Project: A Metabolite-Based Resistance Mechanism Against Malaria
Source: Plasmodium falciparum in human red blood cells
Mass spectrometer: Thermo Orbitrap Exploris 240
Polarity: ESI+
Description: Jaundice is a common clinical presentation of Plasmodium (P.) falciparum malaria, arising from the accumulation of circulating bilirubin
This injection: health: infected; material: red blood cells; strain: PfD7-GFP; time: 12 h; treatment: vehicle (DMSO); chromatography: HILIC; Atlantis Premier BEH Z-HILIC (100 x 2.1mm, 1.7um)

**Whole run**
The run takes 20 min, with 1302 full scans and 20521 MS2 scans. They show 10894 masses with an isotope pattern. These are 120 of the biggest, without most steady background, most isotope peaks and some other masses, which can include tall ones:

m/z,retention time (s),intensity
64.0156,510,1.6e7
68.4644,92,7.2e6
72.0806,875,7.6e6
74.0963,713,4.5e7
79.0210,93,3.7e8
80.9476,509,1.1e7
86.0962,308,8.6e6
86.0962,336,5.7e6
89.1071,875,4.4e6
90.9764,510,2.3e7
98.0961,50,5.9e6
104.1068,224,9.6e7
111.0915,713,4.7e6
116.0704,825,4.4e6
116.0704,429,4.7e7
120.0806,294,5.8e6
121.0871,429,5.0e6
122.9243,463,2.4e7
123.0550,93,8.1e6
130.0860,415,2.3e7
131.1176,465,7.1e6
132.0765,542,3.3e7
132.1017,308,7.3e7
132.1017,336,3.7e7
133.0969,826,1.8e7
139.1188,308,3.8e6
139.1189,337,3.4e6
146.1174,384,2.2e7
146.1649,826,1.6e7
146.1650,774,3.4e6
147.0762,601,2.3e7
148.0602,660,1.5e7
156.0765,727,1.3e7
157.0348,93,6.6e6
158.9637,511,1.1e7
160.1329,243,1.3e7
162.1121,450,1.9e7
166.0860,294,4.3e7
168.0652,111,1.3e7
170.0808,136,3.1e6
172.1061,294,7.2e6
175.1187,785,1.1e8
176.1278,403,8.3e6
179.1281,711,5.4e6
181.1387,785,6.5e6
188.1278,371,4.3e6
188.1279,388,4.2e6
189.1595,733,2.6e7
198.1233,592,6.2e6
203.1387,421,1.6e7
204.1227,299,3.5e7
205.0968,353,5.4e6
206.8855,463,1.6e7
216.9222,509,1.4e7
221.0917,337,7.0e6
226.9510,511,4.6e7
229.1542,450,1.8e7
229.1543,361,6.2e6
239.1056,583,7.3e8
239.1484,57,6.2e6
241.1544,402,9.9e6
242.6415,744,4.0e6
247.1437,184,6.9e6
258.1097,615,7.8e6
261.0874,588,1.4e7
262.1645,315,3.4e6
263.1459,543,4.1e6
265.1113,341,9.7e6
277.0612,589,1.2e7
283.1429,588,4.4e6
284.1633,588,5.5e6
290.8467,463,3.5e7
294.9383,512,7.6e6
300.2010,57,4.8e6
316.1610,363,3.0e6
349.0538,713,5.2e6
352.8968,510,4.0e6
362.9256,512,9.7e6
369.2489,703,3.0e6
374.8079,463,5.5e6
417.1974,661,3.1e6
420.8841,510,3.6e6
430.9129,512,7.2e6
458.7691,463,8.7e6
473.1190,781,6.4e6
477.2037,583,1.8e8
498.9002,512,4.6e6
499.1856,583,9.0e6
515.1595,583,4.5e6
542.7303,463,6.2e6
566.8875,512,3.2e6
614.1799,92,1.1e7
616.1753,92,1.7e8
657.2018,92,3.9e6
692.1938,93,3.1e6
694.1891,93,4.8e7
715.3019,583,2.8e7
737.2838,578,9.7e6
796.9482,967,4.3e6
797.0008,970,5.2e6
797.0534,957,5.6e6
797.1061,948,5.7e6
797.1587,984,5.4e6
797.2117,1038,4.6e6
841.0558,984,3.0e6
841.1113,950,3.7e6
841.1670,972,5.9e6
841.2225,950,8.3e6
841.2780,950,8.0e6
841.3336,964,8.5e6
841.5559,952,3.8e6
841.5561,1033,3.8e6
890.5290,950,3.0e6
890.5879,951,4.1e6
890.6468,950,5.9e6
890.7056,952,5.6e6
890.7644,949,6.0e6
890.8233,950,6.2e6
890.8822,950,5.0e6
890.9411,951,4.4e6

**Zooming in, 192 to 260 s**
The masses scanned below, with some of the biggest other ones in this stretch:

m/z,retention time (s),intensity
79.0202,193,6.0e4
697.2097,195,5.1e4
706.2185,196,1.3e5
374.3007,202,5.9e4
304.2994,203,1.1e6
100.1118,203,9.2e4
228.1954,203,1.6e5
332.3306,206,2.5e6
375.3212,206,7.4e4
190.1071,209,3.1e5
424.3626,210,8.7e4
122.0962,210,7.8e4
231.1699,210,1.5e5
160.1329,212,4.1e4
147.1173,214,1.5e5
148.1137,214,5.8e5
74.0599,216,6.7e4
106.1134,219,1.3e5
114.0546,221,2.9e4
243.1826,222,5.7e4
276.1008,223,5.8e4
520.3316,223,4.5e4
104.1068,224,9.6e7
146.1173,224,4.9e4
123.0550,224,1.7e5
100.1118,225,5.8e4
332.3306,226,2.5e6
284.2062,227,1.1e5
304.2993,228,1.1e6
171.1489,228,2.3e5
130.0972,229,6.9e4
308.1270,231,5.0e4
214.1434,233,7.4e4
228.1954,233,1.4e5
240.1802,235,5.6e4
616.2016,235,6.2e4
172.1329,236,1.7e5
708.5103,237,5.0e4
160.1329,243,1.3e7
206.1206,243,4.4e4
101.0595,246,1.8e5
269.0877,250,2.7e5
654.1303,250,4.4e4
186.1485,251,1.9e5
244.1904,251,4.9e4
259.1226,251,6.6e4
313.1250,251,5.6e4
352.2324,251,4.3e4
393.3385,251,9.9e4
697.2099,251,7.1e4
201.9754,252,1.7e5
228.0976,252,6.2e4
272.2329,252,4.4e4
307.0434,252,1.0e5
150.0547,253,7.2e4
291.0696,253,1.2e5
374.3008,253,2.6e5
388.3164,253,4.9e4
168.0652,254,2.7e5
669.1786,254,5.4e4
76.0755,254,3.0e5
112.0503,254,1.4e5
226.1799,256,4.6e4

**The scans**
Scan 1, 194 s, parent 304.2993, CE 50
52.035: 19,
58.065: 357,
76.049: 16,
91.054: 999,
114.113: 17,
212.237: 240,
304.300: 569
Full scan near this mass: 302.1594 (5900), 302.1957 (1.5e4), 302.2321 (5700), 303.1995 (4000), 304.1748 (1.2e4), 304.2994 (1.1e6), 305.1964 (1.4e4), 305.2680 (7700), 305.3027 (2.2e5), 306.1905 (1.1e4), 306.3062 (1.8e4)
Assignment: Fragment formulas: 212.237 C14H30N+, 91.054 C7H7+, 58.065 C3H8N+. Ion formula C21H38N+; adduct and structure open. Likely class: Benzene and substituted derivatives.

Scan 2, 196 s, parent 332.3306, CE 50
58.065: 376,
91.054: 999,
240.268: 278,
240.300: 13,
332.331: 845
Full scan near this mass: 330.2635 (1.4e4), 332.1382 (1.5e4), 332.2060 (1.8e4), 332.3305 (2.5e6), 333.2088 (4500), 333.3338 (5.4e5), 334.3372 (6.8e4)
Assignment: Benzyl-dimethyl-tetradecylammonium, CCCCCCCCCCCCCC[N+](C)(C)Cc1ccccc1 or a close isomer (C23H42N, [M]+). Likely class: Benzene and substituted derivatives.

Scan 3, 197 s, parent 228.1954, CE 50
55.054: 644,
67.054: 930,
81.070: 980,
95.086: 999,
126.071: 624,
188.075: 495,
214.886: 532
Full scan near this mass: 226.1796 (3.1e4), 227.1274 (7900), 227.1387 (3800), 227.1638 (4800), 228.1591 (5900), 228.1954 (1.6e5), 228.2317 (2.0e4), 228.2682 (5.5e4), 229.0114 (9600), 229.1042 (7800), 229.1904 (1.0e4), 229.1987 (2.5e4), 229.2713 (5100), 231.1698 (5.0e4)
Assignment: Peaks explained: 95.086 C7H11+, 81.070 C6H9+, 67.054 C5H7+. Ion formula C13H26NO2+; adduct and structure open.

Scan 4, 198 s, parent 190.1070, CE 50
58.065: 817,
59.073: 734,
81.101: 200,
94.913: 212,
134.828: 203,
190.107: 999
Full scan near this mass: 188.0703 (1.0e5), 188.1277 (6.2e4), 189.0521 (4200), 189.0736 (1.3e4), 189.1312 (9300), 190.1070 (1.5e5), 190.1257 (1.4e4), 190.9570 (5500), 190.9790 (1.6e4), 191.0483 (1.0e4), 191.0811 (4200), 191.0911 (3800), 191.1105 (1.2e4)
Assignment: Ion formula C8H16NO4+; adduct and structure open.

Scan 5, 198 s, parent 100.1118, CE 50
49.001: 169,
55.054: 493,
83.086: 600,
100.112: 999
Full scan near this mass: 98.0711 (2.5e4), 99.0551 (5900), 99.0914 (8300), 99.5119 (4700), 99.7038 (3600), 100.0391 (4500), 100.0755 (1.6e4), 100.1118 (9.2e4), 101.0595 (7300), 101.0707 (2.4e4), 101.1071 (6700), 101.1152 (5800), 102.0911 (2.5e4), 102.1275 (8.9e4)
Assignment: Peaks explained: 83.086 C6H11+, 55.054 C4H7+. Ion formula C6H14N+; adduct and structure open.

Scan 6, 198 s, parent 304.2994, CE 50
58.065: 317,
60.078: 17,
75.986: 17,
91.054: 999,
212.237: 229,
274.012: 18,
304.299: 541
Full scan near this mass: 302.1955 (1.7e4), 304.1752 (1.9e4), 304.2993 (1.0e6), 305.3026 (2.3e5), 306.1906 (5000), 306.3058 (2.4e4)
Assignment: Fragment formulas: 212.237 C14H30N+, 91.054 C7H7+, 58.065 C3H8N+. Ion formula C21H38N+; adduct and structure open. Likely class: Benzene and substituted derivatives.

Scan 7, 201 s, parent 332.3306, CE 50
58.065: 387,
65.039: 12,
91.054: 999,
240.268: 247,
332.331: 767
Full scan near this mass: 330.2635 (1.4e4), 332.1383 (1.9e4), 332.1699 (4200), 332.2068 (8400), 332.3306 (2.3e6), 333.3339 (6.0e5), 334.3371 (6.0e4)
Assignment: Assigned ions: 240.268 C16H34N+, 91.054 C7H7+, 58.065 C3H8N+. Benzyl-dimethyl-tetradecylammonium, CCCCCCCCCCCCCC[N+](C)(C)Cc1ccccc1 or a close isomer (C23H42N, [M]+). Likely class: Benzene and substituted derivatives.

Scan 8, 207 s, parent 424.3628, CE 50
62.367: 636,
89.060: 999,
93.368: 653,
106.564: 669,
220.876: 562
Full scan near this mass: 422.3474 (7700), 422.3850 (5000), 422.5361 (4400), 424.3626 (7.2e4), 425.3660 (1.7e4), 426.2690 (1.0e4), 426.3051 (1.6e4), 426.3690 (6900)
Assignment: Best ion formula, uncertain: C22H50NO6+. This scan alone may not settle the call. Some main peaks are unassigned, so the spectrum may be mixed.

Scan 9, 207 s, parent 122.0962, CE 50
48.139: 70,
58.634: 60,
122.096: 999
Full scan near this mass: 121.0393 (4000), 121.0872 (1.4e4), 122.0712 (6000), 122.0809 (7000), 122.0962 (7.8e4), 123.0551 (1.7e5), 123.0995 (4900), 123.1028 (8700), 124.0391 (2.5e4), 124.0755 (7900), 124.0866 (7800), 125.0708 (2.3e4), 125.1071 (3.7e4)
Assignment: Best ion formula, uncertain: C8H12N+. This scan alone may not settle the call.

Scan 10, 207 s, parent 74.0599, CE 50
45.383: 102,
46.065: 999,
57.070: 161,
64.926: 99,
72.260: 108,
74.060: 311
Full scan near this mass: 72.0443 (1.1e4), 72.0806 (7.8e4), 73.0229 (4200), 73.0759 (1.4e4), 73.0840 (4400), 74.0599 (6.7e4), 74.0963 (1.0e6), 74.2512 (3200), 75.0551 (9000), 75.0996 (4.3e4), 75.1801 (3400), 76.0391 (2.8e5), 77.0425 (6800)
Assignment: Ion formula C3H8NO+; adduct and structure open. The spectrum may be mixed.
Possible structures for C3H7NO [M+H]+ (probability): 0.07 Dimethylformamide, CN(C)C=O | 0.04 N-Methylacetamide, CNC(C)=O | 0.03 2-methyloxiran-2-amine, CC1(N)CO1 | 0.03 Propanamide, CCC(N)=O | 0.83 not listed

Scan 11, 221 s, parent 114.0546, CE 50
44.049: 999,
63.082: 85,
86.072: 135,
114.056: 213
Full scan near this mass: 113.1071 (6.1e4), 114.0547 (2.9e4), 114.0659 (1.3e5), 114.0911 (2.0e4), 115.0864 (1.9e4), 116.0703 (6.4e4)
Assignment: Ion formula C5H8NO2+; adduct and structure open.

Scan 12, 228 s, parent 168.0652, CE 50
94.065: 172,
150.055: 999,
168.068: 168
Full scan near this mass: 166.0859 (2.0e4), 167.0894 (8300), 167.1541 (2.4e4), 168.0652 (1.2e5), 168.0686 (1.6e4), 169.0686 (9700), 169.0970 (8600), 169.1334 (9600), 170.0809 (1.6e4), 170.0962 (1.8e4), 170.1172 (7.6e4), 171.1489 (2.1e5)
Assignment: Peaks explained: 150.055 C8H8NO2+, 94.065 C6H8N+. Likely formula C8H9NO3 ([M+H]+, ion C8H10NO3+).
Possible structures for C8H9NO3 [M+H]+ (probability): 0.29 Pyridoxal, Cc1ncc(CO)c(C=O)c1O | 0.71 not listed

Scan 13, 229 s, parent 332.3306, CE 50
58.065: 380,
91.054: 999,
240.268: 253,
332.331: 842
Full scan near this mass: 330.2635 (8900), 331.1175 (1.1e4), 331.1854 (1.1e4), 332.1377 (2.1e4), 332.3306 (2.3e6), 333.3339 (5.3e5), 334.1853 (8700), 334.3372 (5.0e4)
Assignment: Benzyl-dimethyl-tetradecylammonium, CCCCCCCCCCCCCC[N+](C)(C)Cc1ccccc1 or a close isomer (C23H42N, [M]+). Likely class: Benzene and substituted derivatives.

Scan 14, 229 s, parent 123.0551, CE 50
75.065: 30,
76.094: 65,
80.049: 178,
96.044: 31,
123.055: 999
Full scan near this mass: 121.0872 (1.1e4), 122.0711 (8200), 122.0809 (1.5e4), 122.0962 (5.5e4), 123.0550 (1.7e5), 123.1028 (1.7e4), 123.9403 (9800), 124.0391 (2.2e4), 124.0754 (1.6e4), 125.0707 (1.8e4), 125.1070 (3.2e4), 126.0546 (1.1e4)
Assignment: Likely formula C6H6N2O ([M+H]+, ion C6H7N2O+).

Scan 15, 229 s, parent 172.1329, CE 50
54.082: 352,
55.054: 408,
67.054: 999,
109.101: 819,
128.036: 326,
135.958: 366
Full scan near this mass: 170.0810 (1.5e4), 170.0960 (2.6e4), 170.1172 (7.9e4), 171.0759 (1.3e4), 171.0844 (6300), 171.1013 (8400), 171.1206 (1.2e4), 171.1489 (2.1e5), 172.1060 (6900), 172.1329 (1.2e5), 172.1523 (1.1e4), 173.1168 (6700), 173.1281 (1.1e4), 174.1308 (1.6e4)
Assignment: Ion formula C9H18NO2+; adduct and structure open.

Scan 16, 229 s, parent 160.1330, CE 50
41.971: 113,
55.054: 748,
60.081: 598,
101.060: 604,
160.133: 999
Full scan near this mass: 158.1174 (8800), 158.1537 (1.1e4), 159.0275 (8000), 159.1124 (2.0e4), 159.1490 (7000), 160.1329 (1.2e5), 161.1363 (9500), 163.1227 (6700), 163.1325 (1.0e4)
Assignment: Fragments: 101.060 C5H9O2+, 60.081 C3H10N+, 55.054 C4H7+. Ion formula C8H18NO2+; adduct and structure open.

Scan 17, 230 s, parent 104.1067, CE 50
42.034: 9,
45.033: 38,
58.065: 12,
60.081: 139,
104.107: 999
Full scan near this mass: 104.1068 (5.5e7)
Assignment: Ion formula C5H14NO+; adduct and structure open. Likely class: Organonitrogen compounds.

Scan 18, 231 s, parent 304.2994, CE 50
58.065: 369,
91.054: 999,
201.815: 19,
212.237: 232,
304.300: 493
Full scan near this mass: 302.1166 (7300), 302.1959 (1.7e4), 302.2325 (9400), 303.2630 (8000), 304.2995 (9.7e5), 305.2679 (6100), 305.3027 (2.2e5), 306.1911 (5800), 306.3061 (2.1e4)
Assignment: Benzododecinium, CCCCCCCCCCCC[N+](C)(C)Cc1ccccc1 or a close isomer (C21H38N, [M]+). Likely class: Benzene and substituted derivatives.

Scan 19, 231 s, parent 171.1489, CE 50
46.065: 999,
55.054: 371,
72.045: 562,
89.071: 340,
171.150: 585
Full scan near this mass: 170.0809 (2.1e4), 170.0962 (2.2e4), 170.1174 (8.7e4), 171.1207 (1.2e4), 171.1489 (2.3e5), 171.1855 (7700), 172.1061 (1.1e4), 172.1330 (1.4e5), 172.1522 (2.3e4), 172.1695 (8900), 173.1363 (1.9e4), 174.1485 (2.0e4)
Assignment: Likely formula C9H18N2O ([M+H]+, ion C9H19N2O+). Likely class: Organic carbonic acids and derivatives.
Possible structures for C9H18N2O [M+H]+ (probability): 0.19 3-Cyclohexyl-1,1-dimethylurea, CN(C)C(=O)NC1CCCCC1 | 0.81 not listed

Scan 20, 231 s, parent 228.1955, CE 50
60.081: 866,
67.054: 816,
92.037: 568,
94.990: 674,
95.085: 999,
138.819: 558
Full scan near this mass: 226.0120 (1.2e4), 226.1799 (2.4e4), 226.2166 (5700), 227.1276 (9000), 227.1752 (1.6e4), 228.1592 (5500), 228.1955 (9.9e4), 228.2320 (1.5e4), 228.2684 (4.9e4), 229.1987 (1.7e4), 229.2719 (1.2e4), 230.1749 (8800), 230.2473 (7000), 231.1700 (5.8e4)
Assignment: Ion formula C13H26NO2+; adduct and structure open.

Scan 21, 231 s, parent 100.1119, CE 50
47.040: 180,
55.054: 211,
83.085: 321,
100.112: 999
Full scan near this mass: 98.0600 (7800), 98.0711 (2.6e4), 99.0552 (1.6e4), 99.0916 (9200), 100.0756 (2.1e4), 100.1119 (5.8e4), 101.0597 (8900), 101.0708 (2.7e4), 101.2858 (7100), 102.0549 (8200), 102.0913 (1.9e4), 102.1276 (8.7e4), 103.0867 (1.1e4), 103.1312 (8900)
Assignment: Ion formula C6H14N+; adduct and structure open.

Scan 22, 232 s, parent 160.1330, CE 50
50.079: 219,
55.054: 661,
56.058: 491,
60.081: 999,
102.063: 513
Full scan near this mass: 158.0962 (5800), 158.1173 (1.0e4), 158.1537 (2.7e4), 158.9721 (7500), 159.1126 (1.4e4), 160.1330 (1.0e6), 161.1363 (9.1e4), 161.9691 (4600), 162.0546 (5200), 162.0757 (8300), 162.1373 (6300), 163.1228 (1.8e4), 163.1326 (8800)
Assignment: Assigned ions: 60.081 C3H10N+, 55.054 C4H7+. Ion formula C8H18NO2+; adduct and structure open.

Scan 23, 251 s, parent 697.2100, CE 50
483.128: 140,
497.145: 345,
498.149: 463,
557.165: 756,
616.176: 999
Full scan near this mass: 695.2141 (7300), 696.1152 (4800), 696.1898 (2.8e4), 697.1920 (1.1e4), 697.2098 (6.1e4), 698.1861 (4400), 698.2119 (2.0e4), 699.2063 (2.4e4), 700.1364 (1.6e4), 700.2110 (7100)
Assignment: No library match. Ranked ion formulas (unconfirmed): C33H38NaO15+ 0.24.

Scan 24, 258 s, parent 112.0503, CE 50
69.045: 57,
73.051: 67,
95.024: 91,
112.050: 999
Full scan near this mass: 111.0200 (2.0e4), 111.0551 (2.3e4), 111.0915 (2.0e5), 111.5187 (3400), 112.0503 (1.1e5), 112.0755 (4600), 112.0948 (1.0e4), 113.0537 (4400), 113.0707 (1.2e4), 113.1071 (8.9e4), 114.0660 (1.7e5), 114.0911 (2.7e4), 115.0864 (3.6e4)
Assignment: Fragments: 95.024 C4H3N2O+, 69.045 C3H5N2+. Likely formula C4H5N3O ([M+H]+, ion C4H6N3O+).
Possible structures for C4H5N3O [M+H]+ (probability): 0.37 Cytosine, N=c1ccnc(O)[nH]1 | 0.04 Imexon, NC1=NC(=O)N2CC12 | 0.04 1,2-dihydro-1,2,4-triazepin-7-one, O=C1C=CN=CNN1 | 0.55 not listed

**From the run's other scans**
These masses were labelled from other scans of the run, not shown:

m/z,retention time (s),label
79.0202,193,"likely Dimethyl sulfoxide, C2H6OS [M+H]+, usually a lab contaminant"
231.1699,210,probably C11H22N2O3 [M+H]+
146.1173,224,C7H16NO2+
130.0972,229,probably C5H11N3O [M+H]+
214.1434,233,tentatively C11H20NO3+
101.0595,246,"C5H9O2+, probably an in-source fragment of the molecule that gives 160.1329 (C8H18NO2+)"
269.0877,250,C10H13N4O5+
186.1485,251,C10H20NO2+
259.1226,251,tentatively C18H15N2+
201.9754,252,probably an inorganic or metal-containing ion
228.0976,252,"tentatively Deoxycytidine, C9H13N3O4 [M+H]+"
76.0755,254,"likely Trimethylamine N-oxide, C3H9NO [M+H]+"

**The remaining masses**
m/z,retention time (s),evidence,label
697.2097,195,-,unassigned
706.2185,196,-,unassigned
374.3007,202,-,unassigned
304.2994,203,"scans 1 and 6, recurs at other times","C21H38N+ (perhaps background, or a peak's tail)"
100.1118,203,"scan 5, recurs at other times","C6H14N+ (perhaps background, or a peak's tail)"
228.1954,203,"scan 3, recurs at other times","C13H26NO2+ (perhaps background, or a peak's tail)"
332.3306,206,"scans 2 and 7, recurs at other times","Benzyl-dimethyl-tetradecylammonium or an isomer, C23H42N [M]+, usually a lab contaminant (perhaps background, or a peak's tail)"
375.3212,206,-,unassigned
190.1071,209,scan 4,C8H16NO4+
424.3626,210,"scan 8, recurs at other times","tentatively C22H50NO6+ (the spectrum may be mixed) (perhaps background, or a peak's tail)"
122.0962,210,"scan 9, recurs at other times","tentatively C8H12N+ (perhaps background, or a peak's tail)"
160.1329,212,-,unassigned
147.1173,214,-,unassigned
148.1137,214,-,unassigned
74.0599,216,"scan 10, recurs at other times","C3H8NO+ (the spectrum may be mixed) (perhaps background, or a peak's tail)"
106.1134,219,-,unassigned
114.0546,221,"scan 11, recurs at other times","C5H8NO2+ (perhaps background, or a peak's tail)"
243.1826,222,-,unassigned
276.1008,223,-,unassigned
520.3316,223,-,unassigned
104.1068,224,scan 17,C5H14NO+
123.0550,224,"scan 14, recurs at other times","probably C6H6N2O [M+H]+ (perhaps background, or a peak's tail)"
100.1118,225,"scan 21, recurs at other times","C6H14N+ (perhaps background, or a peak's tail)"
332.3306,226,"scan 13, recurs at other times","Benzyl-dimethyl-tetradecylammonium or an isomer, C23H42N [M]+, usually a lab contaminant (perhaps background, or a peak's tail)"
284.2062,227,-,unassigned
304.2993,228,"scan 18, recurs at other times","Benzododecinium or an isomer, C21H38N [M]+, usually a lab contaminant (perhaps background, or a peak's tail)"
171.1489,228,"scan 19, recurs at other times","probably C9H18N2O [M+H]+ (perhaps background, or a peak's tail)"
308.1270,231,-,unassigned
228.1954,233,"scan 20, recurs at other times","C13H26NO2+ (perhaps background, or a peak's tail)"
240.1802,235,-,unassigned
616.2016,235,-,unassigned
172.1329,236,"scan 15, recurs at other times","C9H18NO2+ (perhaps background, or a peak's tail)"
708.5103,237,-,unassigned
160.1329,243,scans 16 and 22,C8H18NO2+
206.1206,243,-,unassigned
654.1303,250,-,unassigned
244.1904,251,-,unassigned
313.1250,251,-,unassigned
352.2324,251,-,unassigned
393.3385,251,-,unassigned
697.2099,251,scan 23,unassigned
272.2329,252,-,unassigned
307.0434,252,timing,probably [M+K]+ of the molecule that gives 269.0877 (C10H12N4O5)
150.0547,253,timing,probably [M+H-H2O]+ of the molecule that gives 168.0652 (C8H9NO3)
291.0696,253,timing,probably [M+Na]+ of the molecule that gives 269.0877 (C10H12N4O5)
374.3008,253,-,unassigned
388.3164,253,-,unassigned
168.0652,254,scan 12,probably C8H9NO3 [M+H]+
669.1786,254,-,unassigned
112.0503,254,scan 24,probably C4H5N3O [M+H]+
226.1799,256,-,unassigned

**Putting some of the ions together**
- At 250 s, 3 masses probably come from one molecule, C10H12N4O5: 269.0877 [M+H]+, 291.0696 [M+Na]+ and 307.0434 [M+K]+.
- At 254 s, 2 masses probably come from one molecule, C8H9NO3: 168.0652 [M+H]+ and 150.0547 [M+H-H2O]+.